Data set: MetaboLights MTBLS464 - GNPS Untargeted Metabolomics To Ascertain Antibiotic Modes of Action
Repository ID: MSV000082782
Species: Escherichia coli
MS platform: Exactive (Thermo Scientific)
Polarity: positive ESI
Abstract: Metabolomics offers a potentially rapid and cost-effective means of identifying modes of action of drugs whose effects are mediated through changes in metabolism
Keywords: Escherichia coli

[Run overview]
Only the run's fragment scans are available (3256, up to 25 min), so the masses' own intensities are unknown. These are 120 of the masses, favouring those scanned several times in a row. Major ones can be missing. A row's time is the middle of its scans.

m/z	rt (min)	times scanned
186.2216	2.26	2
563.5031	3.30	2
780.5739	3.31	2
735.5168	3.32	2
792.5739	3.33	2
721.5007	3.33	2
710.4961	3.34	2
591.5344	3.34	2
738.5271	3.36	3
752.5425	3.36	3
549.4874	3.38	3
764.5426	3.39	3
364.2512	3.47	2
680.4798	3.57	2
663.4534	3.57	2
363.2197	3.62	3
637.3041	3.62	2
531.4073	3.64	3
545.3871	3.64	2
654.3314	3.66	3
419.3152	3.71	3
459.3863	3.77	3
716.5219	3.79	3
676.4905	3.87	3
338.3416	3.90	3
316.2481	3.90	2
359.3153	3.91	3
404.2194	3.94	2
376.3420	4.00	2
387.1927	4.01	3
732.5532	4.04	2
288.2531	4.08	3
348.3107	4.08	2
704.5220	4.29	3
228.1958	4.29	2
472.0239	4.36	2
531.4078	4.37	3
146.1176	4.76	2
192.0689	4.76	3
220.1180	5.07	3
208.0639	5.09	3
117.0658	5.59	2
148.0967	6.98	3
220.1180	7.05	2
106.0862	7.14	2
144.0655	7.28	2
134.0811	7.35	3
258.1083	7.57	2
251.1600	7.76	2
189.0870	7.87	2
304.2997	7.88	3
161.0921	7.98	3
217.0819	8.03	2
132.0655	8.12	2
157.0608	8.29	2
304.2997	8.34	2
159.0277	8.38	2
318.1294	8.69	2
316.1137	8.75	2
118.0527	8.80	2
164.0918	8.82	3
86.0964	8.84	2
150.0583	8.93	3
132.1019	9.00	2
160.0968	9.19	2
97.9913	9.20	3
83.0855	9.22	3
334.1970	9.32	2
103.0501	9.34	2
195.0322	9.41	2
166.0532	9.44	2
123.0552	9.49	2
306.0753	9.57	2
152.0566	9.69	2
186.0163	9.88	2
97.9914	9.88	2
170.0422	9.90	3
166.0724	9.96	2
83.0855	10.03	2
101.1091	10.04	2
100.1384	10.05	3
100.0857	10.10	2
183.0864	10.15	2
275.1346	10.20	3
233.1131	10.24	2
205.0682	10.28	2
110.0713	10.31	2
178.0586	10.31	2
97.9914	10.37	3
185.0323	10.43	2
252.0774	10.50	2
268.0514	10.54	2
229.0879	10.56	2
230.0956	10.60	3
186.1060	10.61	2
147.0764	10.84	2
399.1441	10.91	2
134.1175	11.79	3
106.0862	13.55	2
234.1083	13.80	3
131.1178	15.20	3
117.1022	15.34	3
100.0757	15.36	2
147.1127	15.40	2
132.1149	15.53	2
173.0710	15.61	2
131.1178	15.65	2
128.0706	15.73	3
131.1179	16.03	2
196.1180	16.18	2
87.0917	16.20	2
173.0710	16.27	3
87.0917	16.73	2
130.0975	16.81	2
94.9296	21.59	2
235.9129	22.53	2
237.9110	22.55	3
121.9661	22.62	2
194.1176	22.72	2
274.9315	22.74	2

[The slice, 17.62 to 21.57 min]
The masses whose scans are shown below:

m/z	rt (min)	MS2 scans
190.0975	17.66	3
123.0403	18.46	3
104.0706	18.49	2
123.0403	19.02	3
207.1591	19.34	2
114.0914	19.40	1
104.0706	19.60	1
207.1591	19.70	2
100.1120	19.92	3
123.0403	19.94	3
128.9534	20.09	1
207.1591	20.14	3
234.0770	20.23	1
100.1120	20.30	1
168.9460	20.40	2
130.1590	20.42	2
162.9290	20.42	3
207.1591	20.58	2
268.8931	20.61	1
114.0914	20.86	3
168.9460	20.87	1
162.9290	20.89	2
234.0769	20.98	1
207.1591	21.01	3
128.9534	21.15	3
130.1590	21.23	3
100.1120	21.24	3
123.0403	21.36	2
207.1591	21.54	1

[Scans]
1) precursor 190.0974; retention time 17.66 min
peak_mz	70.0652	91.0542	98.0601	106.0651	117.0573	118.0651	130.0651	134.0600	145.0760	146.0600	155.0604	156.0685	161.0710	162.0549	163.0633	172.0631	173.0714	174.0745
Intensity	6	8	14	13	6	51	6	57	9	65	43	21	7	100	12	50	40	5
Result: Best ion formula, uncertain: C10H12N3O+. (p = 0.89).
Annotated peaks:
- 70.0652 = C4H8N+
- 91.0542 = C7H7+
- 98.0601 = C5H8NO+
- 106.0651 = C7H8N+
- 118.0651 = C8H8N+
- 130.0651 = C9H8N+
- 134.0600 = C8H8NO+
- 145.0760 = C9H9N2+
- 146.0600 = C9H8NO+
- 155.0604 = C10H7N2+
- 156.0685 = C10H8N2+•
- 161.0710 = C9H9N2O+
- 172.0631 = C10H8N2O+•
- 173.0714 = C10H9N2O+

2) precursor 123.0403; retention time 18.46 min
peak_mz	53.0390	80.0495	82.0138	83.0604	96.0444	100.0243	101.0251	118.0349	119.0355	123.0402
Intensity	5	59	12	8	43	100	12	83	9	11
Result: Likely magnesium adduct ion: MgC4H7N2O+. (p = 0.90)

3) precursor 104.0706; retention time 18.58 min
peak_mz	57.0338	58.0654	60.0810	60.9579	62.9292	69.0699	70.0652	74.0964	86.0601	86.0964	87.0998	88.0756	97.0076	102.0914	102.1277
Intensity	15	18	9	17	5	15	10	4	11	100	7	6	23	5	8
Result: Likely formula C4H9NO2 ([M+H]+, ion C4H10NO2+). Some main peaks are unassigned, so the spectrum may be mixed.

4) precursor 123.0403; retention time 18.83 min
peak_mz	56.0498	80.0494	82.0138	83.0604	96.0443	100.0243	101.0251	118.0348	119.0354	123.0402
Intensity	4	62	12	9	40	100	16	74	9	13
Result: Likely magnesium adduct ion: MgC4H7N2O+. (p = 0.90)

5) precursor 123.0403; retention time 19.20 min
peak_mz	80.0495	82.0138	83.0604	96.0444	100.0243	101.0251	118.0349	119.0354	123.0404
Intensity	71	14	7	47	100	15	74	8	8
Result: Likely magnesium adduct ion: MgC4H7N2O+. A better scan would help confirm this. (p = 0.88)

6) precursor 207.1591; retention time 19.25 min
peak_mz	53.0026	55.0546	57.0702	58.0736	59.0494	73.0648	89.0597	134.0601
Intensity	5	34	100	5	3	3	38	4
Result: Tentatively Triethylene glycol monobutyl ether, CCCCOCCOCCOCCO (C10H22O4, [M+H]+). (p = 0.58). Class: Organooxygen compounds.
Chance of each structure for C10H22O4 [M+H]+:
- 0.58 Triethylene glycol monobutyl ether, CCCCOCCOCCOCCO
- 0.42 other
Annotated peaks:
- 53.0026 = C3HO+
- 55.0546 = C4H7+
- 57.0702 = C4H9+
- 89.0597 = C4H9O2+

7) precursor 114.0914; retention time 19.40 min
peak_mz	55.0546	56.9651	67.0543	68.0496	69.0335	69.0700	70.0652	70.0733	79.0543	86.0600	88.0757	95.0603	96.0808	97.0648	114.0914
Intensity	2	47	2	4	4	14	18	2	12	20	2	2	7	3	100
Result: The ion is C6H12NO+. (p = 1.00).
Chance of each structure for C6H13NO2 [M+H-H2O]+:
- 0.12 Aminocaproic acid, NCCCCCC(=O)O
- 0.03 5-amino-3-methylpentanoic acid, CC(CCN)CC(=O)O
- 0.85 other
Annotated peaks:
- 55.0546 = C4H7+
- 67.0543 = C5H7+
- 68.0496 = C4H6N+
- 69.0335 = C4H5O+
- 69.0700 = C5H9+
- 70.0652 = C4H8N+
- 79.0543 = C6H7+
- 86.0600 = C4H8NO+
- 88.0757 = C4H10NO+
- 96.0808 = C6H10N+
- 97.0648 = C6H9O+
- 114.0914 = C6H12NO+ (precursor)

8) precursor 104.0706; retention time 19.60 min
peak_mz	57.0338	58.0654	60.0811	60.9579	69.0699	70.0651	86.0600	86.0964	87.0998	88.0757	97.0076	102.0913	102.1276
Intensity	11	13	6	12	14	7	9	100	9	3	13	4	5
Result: Likely formula C4H9NO2 ([M+H]+, ion C4H10NO2+). Some main peaks are unassigned, so the spectrum may be mixed.

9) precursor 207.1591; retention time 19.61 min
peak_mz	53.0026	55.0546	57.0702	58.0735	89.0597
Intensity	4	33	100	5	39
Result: Tentatively Triethylene glycol monobutyl ether, CCCCOCCOCCOCCO (C10H22O4, [M+H]+). (p = 0.58). Class: Organooxygen compounds.
Chance of each structure for C10H22O4 [M+H]+:
- 0.58 Triethylene glycol monobutyl ether, CCCCOCCOCCOCCO
- 0.42 other
Annotated peaks:
- 53.0026 = C3HO+
- 55.0546 = C4H7+
- 57.0702 = C4H9+
- 89.0597 = C4H9O2+

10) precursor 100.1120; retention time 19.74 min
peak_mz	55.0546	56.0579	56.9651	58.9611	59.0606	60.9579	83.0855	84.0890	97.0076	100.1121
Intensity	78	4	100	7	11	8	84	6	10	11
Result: The ion is C6H14N+. (p = 1.00). Class: Organonitrogen compounds.
Annotated peaks:
- 55.0546 = C4H7+
- 83.0855 = C6H11+
- 100.1121 = C6H14N+ (precursor)

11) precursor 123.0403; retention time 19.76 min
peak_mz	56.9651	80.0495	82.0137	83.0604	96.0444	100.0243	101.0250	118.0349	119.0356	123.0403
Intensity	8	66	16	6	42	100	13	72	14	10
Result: Likely magnesium adduct ion: MgC4H7N2O+. (p = 0.90)

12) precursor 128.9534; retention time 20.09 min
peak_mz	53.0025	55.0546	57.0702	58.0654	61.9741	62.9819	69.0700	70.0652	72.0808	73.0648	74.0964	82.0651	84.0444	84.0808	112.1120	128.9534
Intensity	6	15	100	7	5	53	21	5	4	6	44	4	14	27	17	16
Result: No formula scored well. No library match.

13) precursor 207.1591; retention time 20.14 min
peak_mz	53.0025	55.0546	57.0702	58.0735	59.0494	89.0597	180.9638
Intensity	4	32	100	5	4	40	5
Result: Tentatively Triethylene glycol monobutyl ether, CCCCOCCOCCOCCO (C10H22O4, [M+H]+). (p = 0.58). Class: Organooxygen compounds.
Chance of each structure for C10H22O4 [M+H]+:
- 0.58 Triethylene glycol monobutyl ether, CCCCOCCOCCOCCO
- 0.42 other
Annotated peaks:
- 53.0025 = C3HO+
- 55.0546 = C4H7+
- 57.0702 = C4H9+
- 89.0597 = C4H9O2+

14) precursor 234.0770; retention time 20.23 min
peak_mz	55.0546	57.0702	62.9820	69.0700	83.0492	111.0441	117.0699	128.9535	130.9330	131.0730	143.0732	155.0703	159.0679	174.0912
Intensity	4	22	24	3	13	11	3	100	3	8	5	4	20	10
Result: The ion is C7H17NNaO4S+. Another ion of the same compound would help confirm this. Some main peaks are unassigned, so the spectrum may be mixed.

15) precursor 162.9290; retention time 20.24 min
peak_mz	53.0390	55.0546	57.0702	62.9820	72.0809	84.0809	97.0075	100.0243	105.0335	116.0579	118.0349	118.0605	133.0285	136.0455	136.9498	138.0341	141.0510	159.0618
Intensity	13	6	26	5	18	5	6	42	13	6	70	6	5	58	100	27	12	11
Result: No formula scored well. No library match.

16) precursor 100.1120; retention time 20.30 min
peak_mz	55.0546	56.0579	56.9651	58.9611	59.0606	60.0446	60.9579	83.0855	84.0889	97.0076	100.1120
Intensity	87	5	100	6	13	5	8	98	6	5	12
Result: The ion is C6H14N+. (p = 1.00). Class: Organonitrogen compounds.
Annotated peaks:
- 55.0546 = C4H7+
- 83.0855 = C6H11+
- 100.1120 = C6H14N+ (precursor)

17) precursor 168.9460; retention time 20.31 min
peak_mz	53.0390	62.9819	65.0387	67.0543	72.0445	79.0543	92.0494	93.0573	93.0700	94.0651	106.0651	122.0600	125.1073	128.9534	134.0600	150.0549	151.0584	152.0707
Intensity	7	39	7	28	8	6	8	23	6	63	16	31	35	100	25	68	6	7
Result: No formula scored well. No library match.

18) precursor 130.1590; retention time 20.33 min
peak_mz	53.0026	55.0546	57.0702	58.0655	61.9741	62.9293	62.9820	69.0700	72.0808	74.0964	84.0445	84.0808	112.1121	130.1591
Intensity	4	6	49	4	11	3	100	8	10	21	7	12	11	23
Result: The ion is C8H20N+. Some main peaks are unassigned, so the spectrum may be mixed.

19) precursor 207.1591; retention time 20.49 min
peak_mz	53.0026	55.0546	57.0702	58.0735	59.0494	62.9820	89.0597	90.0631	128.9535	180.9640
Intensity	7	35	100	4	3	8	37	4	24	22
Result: Tentatively Triethylene glycol monobutyl ether, CCCCOCCOCCOCCO (C10H22O4, [M+H]+). (p = 0.56). Class: Organooxygen compounds.
Chance of each structure for C10H22O4 [M+H]+:
- 0.56 Triethylene glycol monobutyl ether, CCCCOCCOCCOCCO
- 0.44 other
Annotated peaks:
- 53.0026 = C3HO+
- 55.0546 = C4H7+
- 57.0702 = C4H9+
- 89.0597 = C4H9O2+

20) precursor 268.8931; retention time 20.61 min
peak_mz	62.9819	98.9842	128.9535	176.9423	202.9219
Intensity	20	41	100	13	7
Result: Reads as inorganic or metal-containing ion. (p = 0.65)

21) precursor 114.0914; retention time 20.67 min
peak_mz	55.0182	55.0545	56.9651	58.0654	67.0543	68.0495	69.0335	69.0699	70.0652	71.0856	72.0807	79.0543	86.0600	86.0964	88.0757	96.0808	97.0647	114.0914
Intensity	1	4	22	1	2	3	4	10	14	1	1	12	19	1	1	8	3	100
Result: The ion is C6H12NO+. (p = 1.00).
Chance of each structure for C6H13NO2 [M+H-H2O]+:
- 0.12 Aminocaproic acid, NCCCCCC(=O)O
- 0.03 5-amino-3-methylpentanoic acid, CC(CCN)CC(=O)O
- 0.85 other
Annotated peaks:
- 55.0182 = C3H3O+
- 55.0545 = C4H7+
- 58.0654 = C3H8N+
- 67.0543 = C5H7+
- 68.0495 = C4H6N+
- 69.0335 = C4H5O+
- 69.0699 = C5H9+
- 70.0652 = C4H8N+
- 72.0807 = C4H10N+
- 79.0543 = C6H7+
- 86.0600 = C4H8NO+
- 86.0964 = C5H12N+
- 88.0757 = C4H10NO+
- 96.0808 = C6H10N+
- 97.0647 = C6H9O+
- 114.0914 = C6H12NO+ (precursor)

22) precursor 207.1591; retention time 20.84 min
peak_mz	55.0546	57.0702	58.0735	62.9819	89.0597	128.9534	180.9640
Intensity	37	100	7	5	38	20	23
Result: Tentatively Triethylene glycol monobutyl ether, CCCCOCCOCCOCCO (C10H22O4, [M+H]+). (p = 0.56). Class: Organooxygen compounds.
Chance of each structure for C10H22O4 [M+H]+:
- 0.56 Triethylene glycol monobutyl ether, CCCCOCCOCCOCCO
- 0.44 other
Annotated peaks:
- 55.0546 = C4H7+
- 57.0702 = C4H9+
- 89.0597 = C4H9O2+

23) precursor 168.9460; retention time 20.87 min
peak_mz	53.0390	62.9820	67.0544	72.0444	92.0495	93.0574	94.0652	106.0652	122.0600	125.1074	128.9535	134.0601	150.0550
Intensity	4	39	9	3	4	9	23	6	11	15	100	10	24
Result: No formula scored well. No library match.

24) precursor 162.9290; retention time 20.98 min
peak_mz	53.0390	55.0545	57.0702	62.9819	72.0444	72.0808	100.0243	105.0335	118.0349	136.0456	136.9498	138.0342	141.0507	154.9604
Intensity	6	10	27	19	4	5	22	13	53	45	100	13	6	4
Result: No formula scored well. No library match.

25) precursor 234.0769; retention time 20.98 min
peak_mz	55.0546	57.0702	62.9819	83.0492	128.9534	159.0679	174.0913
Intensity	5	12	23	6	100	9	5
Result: The ion is C7H17NNaO4S+. Another ion of the same compound would help confirm this. Some main peaks are unassigned, so the spectrum may be mixed.

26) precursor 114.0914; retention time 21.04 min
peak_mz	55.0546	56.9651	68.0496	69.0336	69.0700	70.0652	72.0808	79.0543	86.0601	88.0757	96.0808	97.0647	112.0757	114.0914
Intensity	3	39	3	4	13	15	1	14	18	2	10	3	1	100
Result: The ion is C6H12NO+. (p = 1.00).
Chance of each structure for C6H13NO2 [M+H-H2O]+:
- 0.12 Aminocaproic acid, NCCCCCC(=O)O
- 0.03 5-amino-3-methylpentanoic acid, CC(CCN)CC(=O)O
- 0.85 other
Annotated peaks:
- 55.0546 = C4H7+
- 68.0496 = C4H6N+
- 69.0336 = C4H5O+
- 69.0700 = C5H9+
- 70.0652 = C4H8N+
- 79.0543 = C6H7+
- 86.0601 = C4H8NO+
- 88.0757 = C4H10NO+
- 96.0808 = C6H10N+
- 97.0647 = C6H9O+
- 114.0914 = C6H12NO+ (precursor)

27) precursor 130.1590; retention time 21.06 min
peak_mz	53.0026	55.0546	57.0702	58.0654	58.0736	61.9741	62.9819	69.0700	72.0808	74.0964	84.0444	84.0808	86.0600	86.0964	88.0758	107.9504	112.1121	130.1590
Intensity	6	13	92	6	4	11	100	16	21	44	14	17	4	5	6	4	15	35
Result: The ion is C8H20N+. (p = 1.00). Class: Organonitrogen compounds.
Annotated peaks:
- 55.0546 = C4H7+
- 57.0702 = C4H9+
- 58.0654 = C3H8N+
- 69.0700 = C5H9+
- 72.0808 = C4H10N+
- 74.0964 = C4H12N+
- 86.0964 = C5H12N+
- 130.1590 = C8H20N+ (precursor)

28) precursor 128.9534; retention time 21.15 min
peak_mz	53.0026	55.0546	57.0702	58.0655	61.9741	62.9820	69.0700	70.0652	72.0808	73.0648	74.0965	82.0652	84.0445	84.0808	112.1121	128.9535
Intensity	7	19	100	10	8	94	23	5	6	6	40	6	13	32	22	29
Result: No formula scored well. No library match.

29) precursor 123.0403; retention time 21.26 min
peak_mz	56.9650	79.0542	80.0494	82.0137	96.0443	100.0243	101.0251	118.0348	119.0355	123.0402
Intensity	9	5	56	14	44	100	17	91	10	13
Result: Likely magnesium adduct ion: MgC4H7N2O+. (p = 0.90)

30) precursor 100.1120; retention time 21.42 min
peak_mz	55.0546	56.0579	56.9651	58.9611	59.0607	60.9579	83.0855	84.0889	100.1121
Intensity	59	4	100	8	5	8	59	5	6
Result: The ion is C6H14N+. (p = 1.00). Class: Organonitrogen compounds.
Annotated peaks:
- 55.0546 = C4H7+
- 83.0855 = C6H11+
- 100.1121 = C6H14N+ (precursor)

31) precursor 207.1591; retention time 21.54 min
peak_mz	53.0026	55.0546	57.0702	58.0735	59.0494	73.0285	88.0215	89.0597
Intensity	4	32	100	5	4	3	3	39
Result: Tentatively Triethylene glycol monobutyl ether, CCCCOCCOCCOCCO (C10H22O4, [M+H]+). (p = 0.58). Class: Organooxygen compounds.
Chance of each structure for C10H22O4 [M+H]+:
- 0.58 Triethylene glycol monobutyl ether, CCCCOCCOCCOCCO
- 0.42 other
Annotated peaks:
- 53.0026 = C3HO+
- 55.0546 = C4H7+
- 57.0702 = C4H9+
- 89.0597 = C4H9O2+

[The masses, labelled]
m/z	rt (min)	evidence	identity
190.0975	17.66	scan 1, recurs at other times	tentatively C10H12N3O+ (perhaps background, or a peak's tail)
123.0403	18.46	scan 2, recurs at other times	probably a magnesium adduct ion (perhaps background, or a peak's tail)
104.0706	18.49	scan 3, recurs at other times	probably C4H9NO2 [M+H]+ (the spectrum may be mixed) (perhaps background, or a peak's tail)
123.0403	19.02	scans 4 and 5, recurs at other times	probably a magnesium adduct ion (perhaps background, or a peak's tail)
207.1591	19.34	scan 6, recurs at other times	tentatively Triethylene glycol monobutyl ether, C10H22O4 [M+H]+, usually a lab contaminant (perhaps background, or a peak's tail)
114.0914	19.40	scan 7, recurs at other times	C6H12NO+ (perhaps background, or a peak's tail)
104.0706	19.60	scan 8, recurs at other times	probably C4H9NO2 [M+H]+ (the spectrum may be mixed) (perhaps background, or a peak's tail)
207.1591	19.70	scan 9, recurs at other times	tentatively Triethylene glycol monobutyl ether, C10H22O4 [M+H]+, usually a lab contaminant (perhaps background, or a peak's tail)
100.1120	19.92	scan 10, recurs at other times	C6H14N+ (perhaps background, or a peak's tail)
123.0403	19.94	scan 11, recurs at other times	probably a magnesium adduct ion (perhaps background, or a peak's tail)
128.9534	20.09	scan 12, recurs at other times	not assigned (perhaps background, or a peak's tail)
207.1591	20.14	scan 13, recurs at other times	tentatively Triethylene glycol monobutyl ether, C10H22O4 [M+H]+, usually a lab contaminant (perhaps background, or a peak's tail)
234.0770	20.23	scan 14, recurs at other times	probably C7H17NNaO4S+ (the spectrum may be mixed) (perhaps background, or a peak's tail)
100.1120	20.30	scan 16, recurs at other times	C6H14N+ (perhaps background, or a peak's tail)
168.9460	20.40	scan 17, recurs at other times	not assigned (perhaps background, or a peak's tail)
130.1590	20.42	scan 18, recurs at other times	probably C8H20N+ (the spectrum may be mixed) (perhaps background, or a peak's tail)
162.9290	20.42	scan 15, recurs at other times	not assigned (perhaps background, or a peak's tail)
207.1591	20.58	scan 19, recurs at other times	tentatively Triethylene glycol monobutyl ether, C10H22O4 [M+H]+, usually a lab contaminant (perhaps background, or a peak's tail)
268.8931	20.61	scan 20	probably an inorganic or metal-containing ion
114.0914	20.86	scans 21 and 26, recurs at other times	C6H12NO+ (perhaps background, or a peak's tail)
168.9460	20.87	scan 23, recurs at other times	not assigned (perhaps background, or a peak's tail)
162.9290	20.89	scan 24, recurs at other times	not assigned (perhaps background, or a peak's tail)
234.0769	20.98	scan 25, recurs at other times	probably C7H17NNaO4S+ (the spectrum may be mixed) (perhaps background, or a peak's tail)
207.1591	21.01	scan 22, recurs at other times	tentatively Triethylene glycol monobutyl ether, C10H22O4 [M+H]+, usually a lab contaminant (perhaps background, or a peak's tail)
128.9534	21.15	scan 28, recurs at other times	not assigned (perhaps background, or a peak's tail)
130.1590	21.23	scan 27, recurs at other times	C8H20N+ (perhaps background, or a peak's tail)
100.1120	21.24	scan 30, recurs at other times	C6H14N+ (perhaps background, or a peak's tail)
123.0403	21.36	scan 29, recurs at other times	probably a magnesium adduct ion (perhaps background, or a peak's tail)
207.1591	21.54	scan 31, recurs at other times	tentatively Triethylene glycol monobutyl ether, C10H22O4 [M+H]+, usually a lab contaminant (perhaps background, or a peak's tail)